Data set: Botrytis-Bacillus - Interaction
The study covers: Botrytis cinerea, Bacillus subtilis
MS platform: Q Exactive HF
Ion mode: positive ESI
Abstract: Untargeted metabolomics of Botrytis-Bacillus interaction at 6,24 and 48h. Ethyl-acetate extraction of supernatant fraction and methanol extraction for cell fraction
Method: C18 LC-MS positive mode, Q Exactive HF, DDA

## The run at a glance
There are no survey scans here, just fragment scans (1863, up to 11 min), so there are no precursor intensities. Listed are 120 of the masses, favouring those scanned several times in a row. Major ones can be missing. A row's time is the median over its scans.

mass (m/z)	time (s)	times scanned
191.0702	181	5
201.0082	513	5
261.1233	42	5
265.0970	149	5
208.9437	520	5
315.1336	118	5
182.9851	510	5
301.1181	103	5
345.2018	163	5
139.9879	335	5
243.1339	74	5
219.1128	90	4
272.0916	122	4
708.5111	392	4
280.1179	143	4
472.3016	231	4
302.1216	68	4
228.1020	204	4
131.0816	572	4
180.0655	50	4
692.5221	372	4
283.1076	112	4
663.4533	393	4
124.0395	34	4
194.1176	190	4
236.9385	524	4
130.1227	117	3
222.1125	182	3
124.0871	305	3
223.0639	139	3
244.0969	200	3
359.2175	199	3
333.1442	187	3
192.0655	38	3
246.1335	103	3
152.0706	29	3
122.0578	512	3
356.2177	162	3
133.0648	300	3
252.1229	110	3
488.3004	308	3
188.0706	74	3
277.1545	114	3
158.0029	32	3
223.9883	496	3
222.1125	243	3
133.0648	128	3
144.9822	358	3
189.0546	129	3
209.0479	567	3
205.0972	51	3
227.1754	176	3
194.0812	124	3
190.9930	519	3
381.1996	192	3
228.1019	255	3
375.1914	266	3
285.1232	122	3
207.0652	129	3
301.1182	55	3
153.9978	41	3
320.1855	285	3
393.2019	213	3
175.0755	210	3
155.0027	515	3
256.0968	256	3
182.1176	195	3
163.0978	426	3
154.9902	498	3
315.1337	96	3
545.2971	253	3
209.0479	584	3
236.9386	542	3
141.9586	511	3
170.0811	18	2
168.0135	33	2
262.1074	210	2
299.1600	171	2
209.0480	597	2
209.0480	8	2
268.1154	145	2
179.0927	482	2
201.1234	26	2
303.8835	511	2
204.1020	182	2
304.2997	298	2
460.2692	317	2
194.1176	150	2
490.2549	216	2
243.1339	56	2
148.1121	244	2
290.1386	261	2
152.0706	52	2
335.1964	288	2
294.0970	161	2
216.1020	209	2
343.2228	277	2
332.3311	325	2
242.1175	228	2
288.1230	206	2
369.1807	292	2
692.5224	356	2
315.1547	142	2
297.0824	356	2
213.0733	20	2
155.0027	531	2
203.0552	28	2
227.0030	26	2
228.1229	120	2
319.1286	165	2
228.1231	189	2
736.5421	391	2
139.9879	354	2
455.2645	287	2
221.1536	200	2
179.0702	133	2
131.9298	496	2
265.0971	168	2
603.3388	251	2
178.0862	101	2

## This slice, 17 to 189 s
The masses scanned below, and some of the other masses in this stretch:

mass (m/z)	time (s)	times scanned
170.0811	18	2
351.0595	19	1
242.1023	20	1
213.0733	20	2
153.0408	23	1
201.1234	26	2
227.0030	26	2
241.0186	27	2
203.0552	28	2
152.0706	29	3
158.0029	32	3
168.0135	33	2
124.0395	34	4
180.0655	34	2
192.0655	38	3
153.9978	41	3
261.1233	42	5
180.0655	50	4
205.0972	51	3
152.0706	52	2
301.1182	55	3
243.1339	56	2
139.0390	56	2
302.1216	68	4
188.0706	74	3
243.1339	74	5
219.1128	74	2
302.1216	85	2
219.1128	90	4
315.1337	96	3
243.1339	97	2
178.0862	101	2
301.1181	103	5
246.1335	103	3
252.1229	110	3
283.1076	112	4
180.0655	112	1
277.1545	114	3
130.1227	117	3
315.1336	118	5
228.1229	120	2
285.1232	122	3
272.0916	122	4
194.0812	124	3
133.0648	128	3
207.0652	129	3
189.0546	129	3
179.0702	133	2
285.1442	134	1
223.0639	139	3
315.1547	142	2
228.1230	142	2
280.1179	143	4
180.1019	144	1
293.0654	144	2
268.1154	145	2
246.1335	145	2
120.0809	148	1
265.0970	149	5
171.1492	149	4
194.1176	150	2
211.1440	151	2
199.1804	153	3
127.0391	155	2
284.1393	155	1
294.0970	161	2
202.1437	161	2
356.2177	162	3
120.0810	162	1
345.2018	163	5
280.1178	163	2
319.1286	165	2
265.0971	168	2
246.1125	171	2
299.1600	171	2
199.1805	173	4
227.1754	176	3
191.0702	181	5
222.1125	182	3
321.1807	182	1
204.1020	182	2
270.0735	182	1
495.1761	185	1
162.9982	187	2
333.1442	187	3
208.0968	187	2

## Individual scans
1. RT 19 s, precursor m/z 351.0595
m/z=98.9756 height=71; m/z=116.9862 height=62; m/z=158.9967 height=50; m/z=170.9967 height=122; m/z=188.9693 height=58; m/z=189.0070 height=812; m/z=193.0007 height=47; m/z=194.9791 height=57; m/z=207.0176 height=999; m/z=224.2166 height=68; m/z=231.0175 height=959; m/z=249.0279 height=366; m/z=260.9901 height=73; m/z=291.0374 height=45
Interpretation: Precursor loses C6H10O5 to 189.0070, C6H12O6 to 170.9967.

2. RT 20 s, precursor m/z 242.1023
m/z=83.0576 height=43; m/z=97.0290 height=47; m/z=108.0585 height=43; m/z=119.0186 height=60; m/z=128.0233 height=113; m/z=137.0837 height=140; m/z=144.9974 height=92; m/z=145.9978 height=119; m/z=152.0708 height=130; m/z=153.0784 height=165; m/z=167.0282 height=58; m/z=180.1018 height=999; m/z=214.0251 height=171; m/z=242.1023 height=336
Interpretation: Best ion formula, uncertain: C11H16NO5+. (p = 0.79). Class: Carboxylic acids and derivatives.
Peak formulas, by exact mass:
  242.1023 precursor
  180.1018 C10H14NO2+ (loss of CH2O3)
  153.0784 C8H11NO2+•
  152.0708 C8H10NO2+ (loss of C3H6O3)
  137.0837 C8H11NO+•
  97.0290 C5H5O2+ (loss of C6H11NO3)
Candidates for C11H15NO5 [M+H]+, with the chance of each:
  2-amino-3-(3,4-dimethoxyphenyl)-3-hydroxypropanoic acid, COc1ccc(C(O)C(N)C(=O)O)cc1OC 0.34
  CCOC(=O)C#CC1(O)CCN(C(=O)O)CC1 0.06
  CC(C(=O)OO)n1c(O)c2c(c1O)CCCC2 0.04
  other 0.56

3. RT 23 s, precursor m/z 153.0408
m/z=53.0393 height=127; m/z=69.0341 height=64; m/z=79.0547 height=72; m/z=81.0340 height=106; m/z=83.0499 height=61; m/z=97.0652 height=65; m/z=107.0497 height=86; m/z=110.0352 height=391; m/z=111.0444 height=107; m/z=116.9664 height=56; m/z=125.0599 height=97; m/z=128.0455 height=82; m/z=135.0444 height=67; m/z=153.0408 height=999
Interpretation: Ion C5H5N4O2+, likely [M+H]+ of C5H4N4O2; structure open.

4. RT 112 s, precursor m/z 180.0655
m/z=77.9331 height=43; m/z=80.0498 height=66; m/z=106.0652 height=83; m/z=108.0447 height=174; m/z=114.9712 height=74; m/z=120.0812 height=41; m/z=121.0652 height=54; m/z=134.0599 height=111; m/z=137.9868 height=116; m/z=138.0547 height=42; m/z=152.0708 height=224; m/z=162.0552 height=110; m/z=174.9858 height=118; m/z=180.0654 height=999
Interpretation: The ion is C9H10NO3+. (p = 1.00).
Peak formulas, by exact mass:
  180.0654 precursor
  162.0552 C9H8NO2+ (loss of H2O)
  152.0708 C8H10NO2+ (loss of CO)
  138.0547 C7H8NO2+ (loss of C2H2O)
  134.0599 C8H8NO+ (loss of CH2O2)
  121.0652 C8H9O+ (loss of CHNO2)
  108.0447 C6H6NO+ (loss of C3H4O2)
  106.0652 C7H8N+ (loss of C2H2O3)
  80.0498 C5H6N+ (loss of C4H4O3)

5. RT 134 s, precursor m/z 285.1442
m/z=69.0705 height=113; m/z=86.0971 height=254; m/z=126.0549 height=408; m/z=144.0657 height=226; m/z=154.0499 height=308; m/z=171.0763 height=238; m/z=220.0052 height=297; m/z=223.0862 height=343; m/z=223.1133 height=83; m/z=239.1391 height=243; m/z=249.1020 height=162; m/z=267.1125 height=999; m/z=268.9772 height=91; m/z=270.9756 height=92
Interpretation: Best ion formula, uncertain: C13H21N2O5+.

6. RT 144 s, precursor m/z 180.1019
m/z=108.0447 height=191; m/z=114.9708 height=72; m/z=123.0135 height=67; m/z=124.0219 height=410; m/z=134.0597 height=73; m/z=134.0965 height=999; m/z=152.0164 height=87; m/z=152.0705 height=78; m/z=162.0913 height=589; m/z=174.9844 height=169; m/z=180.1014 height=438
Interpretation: Ion C10H14NO2+, likely [M+H]+ of C10H13NO2; structure open. (p = 0.90).
Peak formulas, by exact mass:
  180.1014 precursor
  162.0913 C10H12NO+ (loss of H2O)
  152.0705 C8H10NO2+ (loss of C2H4)
  134.0965 C9H12N+ (loss of CH2O2)
  134.0597 C8H8NO+ (loss of C2H6O)
  108.0447 C6H6NO+ (loss of C4H8O)

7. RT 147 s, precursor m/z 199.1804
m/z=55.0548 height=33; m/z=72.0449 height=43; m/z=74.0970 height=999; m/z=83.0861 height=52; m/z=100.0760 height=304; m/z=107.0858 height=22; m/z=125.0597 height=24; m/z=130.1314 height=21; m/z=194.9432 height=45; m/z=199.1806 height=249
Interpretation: Ion C11H23N2O+, likely [M+H]+ of C11H22N2O; structure open. (p = 0.96). Class: Organic carbonic acids and derivatives.
Peak formulas, by exact mass:
  199.1806 precursor
  100.0760 C5H10NO+ (loss of C6H13N)
  83.0861 C6H11+ (loss of C5H12N2O)
  74.0970 C4H12N+ (loss of C7H11NO)
  72.0449 C3H6NO+ (loss of C8H17N)
Candidates for C11H22N2O [M+H]+, with the chance of each:
  3-cyclohexyl-1,1-diethylurea, CCN(CC)C(=O)NC1CCCCC1 0.20
  other 0.80

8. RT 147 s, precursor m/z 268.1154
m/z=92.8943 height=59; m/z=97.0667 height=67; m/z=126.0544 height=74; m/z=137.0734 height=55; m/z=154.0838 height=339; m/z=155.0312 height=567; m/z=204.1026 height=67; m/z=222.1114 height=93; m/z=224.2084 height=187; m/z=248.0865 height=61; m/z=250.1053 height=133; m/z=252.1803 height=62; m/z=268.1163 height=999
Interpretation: Ion C11H19NNaO5+, likely [M+Na]+ of C11H19NO5; structure open. (p = 0.94). Class: Carboxylic acids and derivatives.
Peak formulas, by exact mass:
  268.1163 precursor
  250.1053 C11H17NNaO4+ (loss of H2O)
  222.1114 C10H17NNaO3+ (loss of CH2O2)
  155.0312 C5H8NaO4+ (loss of C6H11NO)
  154.0838 C6H13NNaO2+ (loss of C5H6O3)
  126.0544 C6H8NO2+ (loss of C5H11NaO3)

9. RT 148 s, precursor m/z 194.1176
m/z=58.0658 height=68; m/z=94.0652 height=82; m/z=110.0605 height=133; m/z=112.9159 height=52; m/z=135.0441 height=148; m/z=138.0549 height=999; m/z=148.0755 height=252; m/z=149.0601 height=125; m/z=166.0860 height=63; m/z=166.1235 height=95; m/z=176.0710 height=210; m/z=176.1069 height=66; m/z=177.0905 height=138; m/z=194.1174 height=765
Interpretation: The ion is C11H16NO2+. (p = 1.00).
Peak formulas, by exact mass:
  194.1174 precursor
  177.0905 C11H13O2+ (loss of NH3)
  176.1069 C11H14NO+ (loss of H2O)
  166.1235 C10H16NO+ (loss of CO)
  166.0860 C9H12NO2+ (loss of C2H4)
  149.0601 C9H9O2+ (loss of C2H7N)
  148.0755 C9H10NO+ (loss of C2H6O)
  138.0549 C7H8NO2+ (loss of C4H8)
  135.0441 C8H7O2+ (loss of C3H9N)
  110.0605 C6H8NO+ (loss of C5H8O)
  94.0652 C6H8N+ (loss of C5H8O2)
  58.0658 C3H8N+ (loss of C8H8O2)

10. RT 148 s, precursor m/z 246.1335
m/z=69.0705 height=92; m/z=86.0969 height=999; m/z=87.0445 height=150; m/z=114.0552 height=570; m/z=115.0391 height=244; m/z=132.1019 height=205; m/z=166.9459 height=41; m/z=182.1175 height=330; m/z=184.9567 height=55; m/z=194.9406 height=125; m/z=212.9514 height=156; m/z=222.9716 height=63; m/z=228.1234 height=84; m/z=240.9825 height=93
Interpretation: Elutes with scan 8, and the two masses fit one molecule, C11H19NO5, as [M+Na]+ there and [M+H]+ here. The ion is then C11H20NO5+.
Peak formulas, by exact mass:
  228.1234 C11H18NO4+ (loss of H2O)
  182.1175 C10H16NO2+ (loss of CH2O2 + H2O)
  132.1019 C6H14NO2+ (loss of C5H6O3)
  115.0391 C5H7O3+ (loss of C6H13NO2)
  114.0552 C5H8NO2+ (loss of C6H12O3)
  87.0445 C4H7O2+ (loss of C7H13NO3)
  86.0969 C5H12N+ (loss of C6H8O5)
  69.0705 C5H9+ (loss of C6H11NO5)

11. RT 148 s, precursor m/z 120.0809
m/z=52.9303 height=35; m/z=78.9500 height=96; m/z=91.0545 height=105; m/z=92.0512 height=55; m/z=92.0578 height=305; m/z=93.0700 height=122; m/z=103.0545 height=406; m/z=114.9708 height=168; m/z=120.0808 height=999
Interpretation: The ion is C8H10N+. (p = 1.00).
Peak formulas, by exact mass:
  120.0808 precursor
  103.0545 C8H7+ (loss of NH3)
  93.0700 C7H9+ (loss of HCN)
  91.0545 C7H7+ (loss of CH3N)

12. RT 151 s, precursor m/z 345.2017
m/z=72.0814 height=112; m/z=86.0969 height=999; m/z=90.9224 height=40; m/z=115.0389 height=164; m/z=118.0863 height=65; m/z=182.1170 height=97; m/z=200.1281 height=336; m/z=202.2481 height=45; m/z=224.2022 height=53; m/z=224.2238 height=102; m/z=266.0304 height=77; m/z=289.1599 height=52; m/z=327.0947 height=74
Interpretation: Ion C16H29N2O6+, likely [M+H]+ of C16H28N2O6; structure open. (p = 0.94). Class: Carboxylic acids and derivatives.
Peak formulas, by exact mass:
  224.2022 C14H26NO+ (loss of C2H3NO5)
  200.1281 C10H18NO3+ (loss of C6H11NO3)
  182.1170 C10H16NO2+ (loss of C6H13NO4)
  118.0863 C5H12NO2+
  115.0389 C5H7O3+
  86.0969 C5H12N+
  72.0814 C4H10N+

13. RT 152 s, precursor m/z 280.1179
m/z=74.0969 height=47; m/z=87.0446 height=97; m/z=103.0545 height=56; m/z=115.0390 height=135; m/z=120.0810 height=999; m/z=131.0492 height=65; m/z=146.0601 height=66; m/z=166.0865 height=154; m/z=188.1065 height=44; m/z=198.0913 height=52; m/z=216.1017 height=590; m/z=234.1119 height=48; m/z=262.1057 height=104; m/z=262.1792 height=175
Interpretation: Ion C14H18NO5+, likely [M+H]+ of C14H17NO5; structure open. (p = 0.96). Class: Carboxylic acids and derivatives.
Peak formulas, by exact mass:
  234.1119 C13H16NO3+ (loss of CH2O2)
  216.1017 C13H14NO2+ (loss of CH2O2 + H2O)
  198.0913 C13H12NO+
  188.1065 C12H14NO+ (loss of C2H4O4)
  166.0865 C9H12NO2+ (loss of C5H6O3)
  146.0601 C9H8NO+ (loss of C5H10O4)
  131.0492 C9H7O+ (loss of C5H11NO4)
  120.0810 C8H10N+ (loss of C6H8O5)
  115.0390 C5H7O3+ (loss of C9H11NO2)
  103.0545 C8H7+ (loss of C6H11NO5)
  87.0446 C4H7O2+ (loss of C10H11NO3)
  74.0969 C4H12N+
Candidates for C14H17NO5 [M+H]+, with the chance of each:
  5-[[(1S)-1-carboxy-2-phenylethyl]amino]-5-oxopentanoic acid, O=C(O)CCCC(=O)NC(Cc1ccccc1)C(=O)O 0.14
  CC(CC(=O)NC(Cc1ccccc1)C(=O)O)C(=O)O (in silico) 0.04
  CC(CC(=O)O)C(=O)NC(Cc1ccccc1)C(=O)O (in silico) 0.04
  other 0.78

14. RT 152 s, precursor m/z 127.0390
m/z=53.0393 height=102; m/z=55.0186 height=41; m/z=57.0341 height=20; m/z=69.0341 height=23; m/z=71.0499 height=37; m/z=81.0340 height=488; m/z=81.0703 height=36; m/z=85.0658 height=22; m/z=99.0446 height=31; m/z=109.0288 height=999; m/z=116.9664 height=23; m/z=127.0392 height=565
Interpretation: The ion is C6H7O3+. (p = 1.00).
Peak formulas, by exact mass:
  127.0392 precursor
  109.0288 C6H5O2+ (loss of H2O)
  81.0340 C5H5O+ (loss of CH2O2)
  55.0186 C3H3O+ (loss of C3H4O2)
  53.0393 C4H5+ (loss of C2H2O3)

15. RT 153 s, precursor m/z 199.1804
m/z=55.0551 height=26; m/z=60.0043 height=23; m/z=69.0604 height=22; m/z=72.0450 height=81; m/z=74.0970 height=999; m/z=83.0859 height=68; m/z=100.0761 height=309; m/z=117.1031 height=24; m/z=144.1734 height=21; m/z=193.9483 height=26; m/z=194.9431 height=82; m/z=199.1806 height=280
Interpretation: Ion C11H23N2O+, likely [M+H]+ of C11H22N2O; structure open. (p = 0.95). Class: Organic carbonic acids and derivatives.
Peak formulas, by exact mass:
  199.1806 precursor
  100.0761 C5H10NO+ (loss of C6H13N)
  83.0859 C6H11+ (loss of C5H12N2O)
  74.0970 C4H12N+ (loss of C7H11NO)
  72.0450 C3H6NO+ (loss of C8H17N)
Candidates for C11H22N2O [M+H]+, with the chance of each:
  3-cyclohexyl-1,1-diethylurea, CCN(CC)C(=O)NC1CCCCC1 0.20
  other 0.80

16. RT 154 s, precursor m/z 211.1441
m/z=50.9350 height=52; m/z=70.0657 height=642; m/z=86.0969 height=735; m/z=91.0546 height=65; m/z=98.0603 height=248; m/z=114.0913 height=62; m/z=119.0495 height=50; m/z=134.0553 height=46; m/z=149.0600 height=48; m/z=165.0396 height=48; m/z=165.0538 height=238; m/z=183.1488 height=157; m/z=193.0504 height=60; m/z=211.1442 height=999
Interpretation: [M+H]+ of C11H18N2O2. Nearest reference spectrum Cyclo(proline-leucine), C1CCC2C(O)=NC(CC(C)C)C(=O)N12; the fit is partial, so an isomer is as likely. Belongs to Organic acids and derivatives / Carboxylic acids and derivatives.
Peak formulas, by exact mass:
  211.1442 precursor
  183.1488 C10H19N2O+ (loss of CO)
  114.0913 C6H12NO+ (loss of C5H7NO)
  98.0603 C5H8NO+ (loss of C6H11NO)
  86.0969 C5H12N+ (loss of C6H7NO2)
  70.0657 C4H8N+ (loss of C7H11NO2)

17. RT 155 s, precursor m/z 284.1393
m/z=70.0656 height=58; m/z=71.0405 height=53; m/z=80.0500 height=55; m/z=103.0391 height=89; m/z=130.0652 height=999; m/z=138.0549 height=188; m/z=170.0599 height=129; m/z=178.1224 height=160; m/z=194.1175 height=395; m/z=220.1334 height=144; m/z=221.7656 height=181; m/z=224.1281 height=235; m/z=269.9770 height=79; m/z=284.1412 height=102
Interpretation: Tentatively cyclo(L-Trp-L-Pro), O=C1NC(Cc2c[nH]c3ccccc23)C(=O)N2CCCC12 or a related isomer (C16H17N3O2, [M+H]+). (p = 0.51). Class: Carboxylic acids and derivatives.
Peak formulas, by exact mass:
  284.1412 precursor
  170.0599 C11H8NO+ (loss of C5H10N2O)
  138.0549 C7H8NO2+ (loss of C9H10N2)
  130.0652 C9H8N+ (loss of C7H10N2O2)
  80.0500 C5H6N+
  70.0656 C4H8N+

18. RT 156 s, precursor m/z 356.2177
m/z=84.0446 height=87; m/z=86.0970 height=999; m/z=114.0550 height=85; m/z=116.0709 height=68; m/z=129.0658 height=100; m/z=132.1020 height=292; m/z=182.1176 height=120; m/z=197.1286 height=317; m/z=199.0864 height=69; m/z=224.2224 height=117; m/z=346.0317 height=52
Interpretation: The ion is C17H30N3O5+. (p = 1.00).
Peak formulas, by exact mass:
  197.1286 C10H17N2O2+ (loss of C7H13NO3)
  182.1176 C10H16NO2+ (loss of C7H14N2O3)
  132.1020 C6H14NO2+
  129.0658 C5H9N2O2+
  116.0709 C5H10NO2+
  114.0550 C5H8NO2+
  86.0970 C5H12N+
  84.0446 C4H6NO+

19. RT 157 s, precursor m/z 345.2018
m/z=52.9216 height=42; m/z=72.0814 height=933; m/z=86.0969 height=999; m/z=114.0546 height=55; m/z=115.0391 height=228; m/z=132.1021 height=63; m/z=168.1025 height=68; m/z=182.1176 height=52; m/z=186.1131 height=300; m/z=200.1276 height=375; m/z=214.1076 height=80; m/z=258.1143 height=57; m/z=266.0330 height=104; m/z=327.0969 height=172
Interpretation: Ion C16H29N2O6+, likely [M+H]+ of C16H28N2O6; structure open. (p = 0.99). Class: Carboxylic acids and derivatives.
Peak formulas, by exact mass:
  214.1076 C10H16NO4+ (loss of C6H13NO2)
  200.1276 C10H18NO3+ (loss of C6H11NO3)
  186.1131 C9H16NO3+ (loss of C7H13NO3)
  182.1176 C10H16NO2+ (loss of C6H13NO4)
  168.1025 C9H14NO2+ (loss of C7H15NO4)
  132.1021 C6H14NO2+
  115.0391 C5H7O3+
  114.0546 C5H8NO2+
  86.0969 C5H12N+
  72.0814 C4H10N+

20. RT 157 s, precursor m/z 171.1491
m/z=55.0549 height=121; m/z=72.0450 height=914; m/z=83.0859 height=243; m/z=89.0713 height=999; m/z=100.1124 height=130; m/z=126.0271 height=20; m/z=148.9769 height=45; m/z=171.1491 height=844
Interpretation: Ion C9H19N2O+, likely [M+H]+ of C9H18N2O; structure open. (p = 0.90).
Peak formulas, by exact mass:
  171.1491 precursor
  100.1124 C6H14N+ (loss of C3H5NO)
  89.0713 C3H9N2O+ (loss of C6H10)
  83.0859 C6H11+ (loss of C3H8N2O)
  72.0450 C3H6NO+ (loss of C6H13N)
  55.0549 C4H7+ (loss of C5H12N2O)
Candidates for C9H18N2O [M+H]+, with the chance of each:
  3-Cyclohexyl-1,1-dimethylurea, CN(C)C(=O)NC1CCCCC1 0.28
  other 0.72

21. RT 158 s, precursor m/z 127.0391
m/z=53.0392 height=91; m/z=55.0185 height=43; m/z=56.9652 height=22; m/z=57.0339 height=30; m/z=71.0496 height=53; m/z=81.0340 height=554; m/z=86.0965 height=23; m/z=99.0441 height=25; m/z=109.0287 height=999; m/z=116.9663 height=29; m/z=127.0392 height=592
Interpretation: The ion is C6H7O3+. (p = 1.00).
Peak formulas, by exact mass:
  127.0392 precursor
  109.0287 C6H5O2+ (loss of H2O)
  81.0340 C5H5O+ (loss of CH2O2)
  71.0496 C4H7O+ (loss of C2O2)
  55.0185 C3H3O+ (loss of C3H4O2)
  53.0392 C4H5+ (loss of C2H2O3)

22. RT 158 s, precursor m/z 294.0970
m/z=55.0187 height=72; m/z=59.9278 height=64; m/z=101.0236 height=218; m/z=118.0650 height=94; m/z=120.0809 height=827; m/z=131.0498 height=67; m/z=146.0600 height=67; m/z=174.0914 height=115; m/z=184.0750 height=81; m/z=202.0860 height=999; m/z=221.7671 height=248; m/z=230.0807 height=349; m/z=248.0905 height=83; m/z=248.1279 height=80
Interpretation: Ion C14H16NO6+, likely [M+H]+ of C14H15NO6; structure open. (p = 0.98). Class: Carboxylic acids and derivatives.
Peak formulas, by exact mass:
  230.0807 C13H12NO3+ (loss of CH2O2 + H2O)
  202.0860 C12H12NO2+ (loss of C2H4O4)
  184.0750 C12H10NO+ (loss of C2H6O5)
  174.0914 C11H12NO+ (loss of C3H4O5)
  146.0600 C9H8NO+ (loss of C5H8O5)
  131.0498 C9H7O+ (loss of C5H9NO5)
  120.0809 C8H10N+ (loss of C6H6O6)
  118.0650 C8H8N+ (loss of C6H8O6)
  101.0236 C4H5O3+ (loss of C10H11NO3)
  55.0187 C3H3O+
Candidates for C14H15NO6 [M+H]+, with the chance of each:
  O=C(O)CCC(=O)C(=O)NC(Cc1ccccc1)C(=O)O (in silico) 0.19
  O=C(CCC(=O)C(=O)O)NC(Cc1ccccc1)C(=O)O (in silico) 0.03
  other 0.78

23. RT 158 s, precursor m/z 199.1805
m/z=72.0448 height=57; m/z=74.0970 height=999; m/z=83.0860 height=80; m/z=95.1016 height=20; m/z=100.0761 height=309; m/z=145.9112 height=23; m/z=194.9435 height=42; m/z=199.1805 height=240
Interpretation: Ion C11H23N2O+, likely [M+H]+ of C11H22N2O; structure open. (p = 0.96). Class: Organic carbonic acids and derivatives.
Peak formulas, by exact mass:
  199.1805 precursor
  100.0761 C5H10NO+ (loss of C6H13N)
  83.0860 C6H11+ (loss of C5H12N2O)
  74.0970 C4H12N+ (loss of C7H11NO)
  72.0448 C3H6NO+ (loss of C8H17N)
Candidates for C11H22N2O [M+H]+, with the chance of each:
  3-cyclohexyl-1,1-diethylurea, CCN(CC)C(=O)NC1CCCCC1 0.20
  other 0.80

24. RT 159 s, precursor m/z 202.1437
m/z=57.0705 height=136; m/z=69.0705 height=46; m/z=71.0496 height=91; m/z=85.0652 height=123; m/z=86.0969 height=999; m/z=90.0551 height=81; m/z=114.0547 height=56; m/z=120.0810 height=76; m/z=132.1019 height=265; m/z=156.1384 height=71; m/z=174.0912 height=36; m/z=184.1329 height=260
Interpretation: Ion C10H20NO3+, likely [M+H]+ of C10H19NO3; structure open. (p = 0.99). Class: Carboxylic acids and derivatives.
Peak formulas, by exact mass:
  184.1329 C10H18NO2+ (loss of H2O)
  156.1384 C9H18NO+ (loss of CH2O2)
  132.1019 C6H14NO2+ (loss of C4H6O)
  120.0810 C8H10N+
  114.0547 C5H8NO2+ (loss of C5H12O)
  90.0551 C3H8NO2+ (loss of C7H12O)
  86.0969 C5H12N+ (loss of C5H8O3)
  85.0652 C5H9O+ (loss of C5H11NO2)
  71.0496 C4H7O+ (loss of C6H13NO2)
  69.0705 C5H9+ (loss of C5H11NO3)
  57.0705 C4H9+ (loss of C6H11NO3)

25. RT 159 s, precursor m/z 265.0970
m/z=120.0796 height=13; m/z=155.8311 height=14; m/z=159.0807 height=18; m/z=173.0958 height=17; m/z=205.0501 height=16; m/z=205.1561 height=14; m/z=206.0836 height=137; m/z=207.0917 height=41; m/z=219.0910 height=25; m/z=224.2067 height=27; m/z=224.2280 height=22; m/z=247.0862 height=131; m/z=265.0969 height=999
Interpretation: Ion C16H13N2O2+, likely [M+H]+ of C16H12N2O2; structure open. (p = 0.94).
Peak formulas, by exact mass:
  265.0969 precursor
  247.0862 C16H11N2O+ (loss of H2O)
  207.0917 C14H11N2+ (loss of C2H2O2)
  206.0836 C14H10N2+•
Candidates for C16H12N2O2 [M+H]+, with the chance of each:
  [2-(9H-pyrido[3,4-b]indol-1-yl)furan-3-yl]methanol, OCc1ccoc1-c1nccc2c1[nH]c1ccccc12 0.22
  Perlolyrine, OCc1ccc(-c2nccc3c2[nH]c2ccccc23)o1 0.22
  OCc1ccc(-c2nccc3[nH]c4ccccc4c23)o1 0.06
  other 0.50

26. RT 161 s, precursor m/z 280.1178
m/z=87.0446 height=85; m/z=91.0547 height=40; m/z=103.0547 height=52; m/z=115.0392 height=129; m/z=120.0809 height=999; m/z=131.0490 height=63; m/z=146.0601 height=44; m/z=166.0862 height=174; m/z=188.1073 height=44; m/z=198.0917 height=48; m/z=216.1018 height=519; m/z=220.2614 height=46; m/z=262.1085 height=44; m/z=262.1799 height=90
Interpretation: Ion C14H18NO5+, likely [M+H]+ of C14H17NO5; structure open. (p = 0.97). Class: Carboxylic acids and derivatives.
Peak formulas, by exact mass:
  262.1085 C14H16NO4+ (loss of H2O)
  216.1018 C13H14NO2+ (loss of CH2O2 + H2O)
  198.0917 C13H12NO+
  188.1073 C12H14NO+ (loss of C2H4O4)
  166.0862 C9H12NO2+ (loss of C5H6O3)
  146.0601 C9H8NO+ (loss of C5H10O4)
  131.0490 C9H7O+ (loss of C5H11NO4)
  120.0809 C8H10N+ (loss of C6H8O5)
  115.0392 C5H7O3+ (loss of C9H11NO2)
  103.0547 C8H7+ (loss of C6H11NO5)
  87.0446 C4H7O2+ (loss of C10H11NO3)
Candidates for C14H17NO5 [M+H]+, with the chance of each:
  5-[[(1S)-1-carboxy-2-phenylethyl]amino]-5-oxopentanoic acid, O=C(O)CCCC(=O)NC(Cc1ccccc1)C(=O)O 0.14
  CC(CC(=O)NC(Cc1ccccc1)C(=O)O)C(=O)O (in silico) 0.04
  CC(CC(=O)O)C(=O)NC(Cc1ccccc1)C(=O)O (in silico) 0.04
  other 0.78

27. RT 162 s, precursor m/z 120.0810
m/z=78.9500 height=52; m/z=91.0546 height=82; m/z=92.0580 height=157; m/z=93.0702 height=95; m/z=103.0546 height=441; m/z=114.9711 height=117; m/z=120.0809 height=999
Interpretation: The ion is C8H10N+. (p = 1.00).
Peak formulas, by exact mass:
  120.0809 precursor
  103.0546 C8H7+ (loss of NH3)
  93.0702 C7H9+ (loss of HCN)
  91.0546 C7H7+ (loss of CH3N)

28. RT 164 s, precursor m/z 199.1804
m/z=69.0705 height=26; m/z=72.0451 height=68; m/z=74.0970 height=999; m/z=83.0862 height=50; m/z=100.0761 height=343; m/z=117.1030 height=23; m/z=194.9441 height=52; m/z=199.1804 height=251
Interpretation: Ion C11H23N2O+, likely [M+H]+ of C11H22N2O; structure open. (p = 0.96). Class: Organic carbonic acids and derivatives.
Peak formulas, by exact mass:
  199.1804 precursor
  100.0761 C5H10NO+ (loss of C6H13N)
  83.0862 C6H11+ (loss of C5H12N2O)
  74.0970 C4H12N+ (loss of C7H11NO)
  72.0451 C3H6NO+ (loss of C8H17N)
Candidates for C11H22N2O [M+H]+, with the chance of each:
  3-cyclohexyl-1,1-diethylurea, CCN(CC)C(=O)NC1CCCCC1 0.20
  other 0.80

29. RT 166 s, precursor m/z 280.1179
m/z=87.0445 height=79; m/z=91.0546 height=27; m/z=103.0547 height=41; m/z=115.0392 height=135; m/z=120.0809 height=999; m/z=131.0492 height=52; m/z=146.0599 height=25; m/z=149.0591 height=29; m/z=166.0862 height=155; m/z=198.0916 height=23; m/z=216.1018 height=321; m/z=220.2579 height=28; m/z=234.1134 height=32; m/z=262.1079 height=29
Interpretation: Level 3: related to the [M+H]+ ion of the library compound, CCC(=O)NC(Cc1ccccc1)C(=O)O, with +C2H2O2 (+58.0055 Da). 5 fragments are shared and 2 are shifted. That gives C14H17NO5 ([M+H]+). The formula is firmer than the structure.
Peak formulas, by exact mass:
  234.1134 C13H16NO3+ (loss of CH2O2)
  166.0862 C9H12NO2+ (loss of C5H6O3)
  149.0591 C9H9O2+ (loss of C5H9NO3)
  131.0492 C9H7O+ (loss of C5H11NO4)
  120.0809 C8H10N+ (loss of C6H8O5)
  115.0392 C5H7O3+ (loss of C9H11NO2)
  103.0547 C8H7+ (loss of C6H11NO5)

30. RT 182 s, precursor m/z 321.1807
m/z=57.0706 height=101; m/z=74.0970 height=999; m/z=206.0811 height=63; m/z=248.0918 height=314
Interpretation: Ion C17H25N2O4+, likely [M+H]+ of C17H24N2O4; structure open. (p = 0.84).
Peak formulas, by exact mass:
  248.0918 C13H14NO4+ (loss of C4H11N)
  206.0811 C11H12NO3+ (loss of C6H13NO)
  74.0970 C4H12N+
  57.0706 C4H9+

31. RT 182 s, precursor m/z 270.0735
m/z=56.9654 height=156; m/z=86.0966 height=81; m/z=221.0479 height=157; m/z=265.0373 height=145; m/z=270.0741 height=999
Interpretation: Best ion formula, uncertain: C13H13NNaO4+. This ion alone may not settle the call.

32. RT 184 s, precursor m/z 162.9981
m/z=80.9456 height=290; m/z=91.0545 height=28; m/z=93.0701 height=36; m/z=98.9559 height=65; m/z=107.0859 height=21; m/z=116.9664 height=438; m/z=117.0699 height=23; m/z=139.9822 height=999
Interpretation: Likely inorganic or metal-containing ion. (p = 0.80)

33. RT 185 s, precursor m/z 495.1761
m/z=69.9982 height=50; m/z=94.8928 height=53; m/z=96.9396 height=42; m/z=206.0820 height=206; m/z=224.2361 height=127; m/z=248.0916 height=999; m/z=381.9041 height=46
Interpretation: The ion at 248.0916 would be the monomer if this is a proton-bound dimer. Tentative formulas, best first: C26H27N2O8+ 0.26.

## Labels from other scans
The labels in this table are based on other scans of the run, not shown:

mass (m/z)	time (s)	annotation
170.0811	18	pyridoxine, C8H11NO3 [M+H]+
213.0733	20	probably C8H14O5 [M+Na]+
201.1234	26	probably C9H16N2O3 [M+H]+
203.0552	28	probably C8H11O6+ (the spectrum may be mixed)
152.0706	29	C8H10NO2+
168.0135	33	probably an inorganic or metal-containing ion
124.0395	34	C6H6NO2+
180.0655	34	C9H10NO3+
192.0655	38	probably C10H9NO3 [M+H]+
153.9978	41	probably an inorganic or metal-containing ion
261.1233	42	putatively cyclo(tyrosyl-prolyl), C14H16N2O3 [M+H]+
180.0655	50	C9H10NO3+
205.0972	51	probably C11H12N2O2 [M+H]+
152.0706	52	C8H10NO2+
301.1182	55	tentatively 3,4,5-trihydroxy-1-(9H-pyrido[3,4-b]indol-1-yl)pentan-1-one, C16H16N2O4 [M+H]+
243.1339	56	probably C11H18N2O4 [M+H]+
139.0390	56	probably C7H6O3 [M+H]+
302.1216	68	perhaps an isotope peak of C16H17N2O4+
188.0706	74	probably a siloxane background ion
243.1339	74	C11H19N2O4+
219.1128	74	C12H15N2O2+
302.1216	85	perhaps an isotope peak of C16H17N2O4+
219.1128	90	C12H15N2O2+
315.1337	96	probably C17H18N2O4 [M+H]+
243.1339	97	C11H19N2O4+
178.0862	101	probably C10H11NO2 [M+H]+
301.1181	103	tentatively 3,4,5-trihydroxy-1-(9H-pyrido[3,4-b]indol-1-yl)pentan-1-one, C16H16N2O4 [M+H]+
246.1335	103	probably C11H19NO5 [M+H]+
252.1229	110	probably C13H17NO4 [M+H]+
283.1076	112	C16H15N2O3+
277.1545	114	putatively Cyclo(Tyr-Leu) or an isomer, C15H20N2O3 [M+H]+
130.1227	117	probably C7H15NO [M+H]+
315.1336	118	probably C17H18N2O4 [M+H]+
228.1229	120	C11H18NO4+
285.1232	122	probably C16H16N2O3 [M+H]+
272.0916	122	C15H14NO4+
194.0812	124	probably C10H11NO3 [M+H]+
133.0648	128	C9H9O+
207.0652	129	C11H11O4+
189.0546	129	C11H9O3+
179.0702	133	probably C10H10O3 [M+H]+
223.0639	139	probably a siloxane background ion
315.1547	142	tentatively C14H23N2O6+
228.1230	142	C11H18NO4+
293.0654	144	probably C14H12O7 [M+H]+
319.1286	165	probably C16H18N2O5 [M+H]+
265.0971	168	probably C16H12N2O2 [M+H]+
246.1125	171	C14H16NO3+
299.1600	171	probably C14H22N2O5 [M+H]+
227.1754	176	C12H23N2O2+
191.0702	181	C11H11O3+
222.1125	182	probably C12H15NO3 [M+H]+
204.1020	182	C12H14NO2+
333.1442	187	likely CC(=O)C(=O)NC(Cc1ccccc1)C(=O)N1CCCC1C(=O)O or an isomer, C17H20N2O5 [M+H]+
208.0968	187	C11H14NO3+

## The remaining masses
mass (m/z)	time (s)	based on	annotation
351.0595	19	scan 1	unknown
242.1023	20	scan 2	tentatively C11H16NO5+
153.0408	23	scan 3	probably C5H4N4O2 [M+H]+
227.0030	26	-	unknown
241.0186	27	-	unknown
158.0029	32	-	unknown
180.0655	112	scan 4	C9H10NO3+
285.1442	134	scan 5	tentatively C13H21N2O5+
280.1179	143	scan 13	probably C14H17NO5 [M+H]+
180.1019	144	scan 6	probably C10H13NO2 [M+H]+
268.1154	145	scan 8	probably C11H19NO5 [M+Na]+
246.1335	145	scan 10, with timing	probably [M+H]+ of the molecule that gives 268.1154 (C11H19NO5)
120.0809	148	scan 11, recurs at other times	C8H10N+ (perhaps background, or a peak's tail)
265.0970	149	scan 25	probably C16H12N2O2 [M+H]+
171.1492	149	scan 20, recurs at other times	probably C9H18N2O [M+H]+ (perhaps background, or a peak's tail)
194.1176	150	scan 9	C11H16NO2+
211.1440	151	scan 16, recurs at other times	tentatively Cyclo(proline-leucine) or an isomer, C11H18N2O2 [M+H]+ (perhaps background, or a peak's tail)
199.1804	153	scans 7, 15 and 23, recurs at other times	probably C11H22N2O [M+H]+ (perhaps background, or a peak's tail)
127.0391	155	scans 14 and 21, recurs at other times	C6H7O3+ (perhaps background, or a peak's tail)
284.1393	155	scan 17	tentatively cyclo(L-Trp-L-Pro) or an isomer, C16H17N3O2 [M+H]+
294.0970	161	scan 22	probably C14H15NO6 [M+H]+
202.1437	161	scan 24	probably C10H19NO3 [M+H]+
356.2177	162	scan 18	C17H30N3O5+
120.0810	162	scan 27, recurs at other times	C8H10N+ (perhaps background, or a peak's tail)
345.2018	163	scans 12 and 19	probably C16H28N2O6 [M+H]+
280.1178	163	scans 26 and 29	probably C14H17NO5 [M+H]+
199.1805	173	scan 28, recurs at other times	probably C11H22N2O [M+H]+ (perhaps background, or a peak's tail)
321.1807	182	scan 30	probably C17H24N2O4 [M+H]+
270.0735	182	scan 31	tentatively C13H13NNaO4+
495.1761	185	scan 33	unknown
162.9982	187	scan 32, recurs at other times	probably an inorganic or metal-containing ion (perhaps background, or a peak's tail)

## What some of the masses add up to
- At 145 s, 2 masses probably come from one molecule, C11H19NO5: 268.1154 [M+Na]+ and 246.1335 [M+H]+.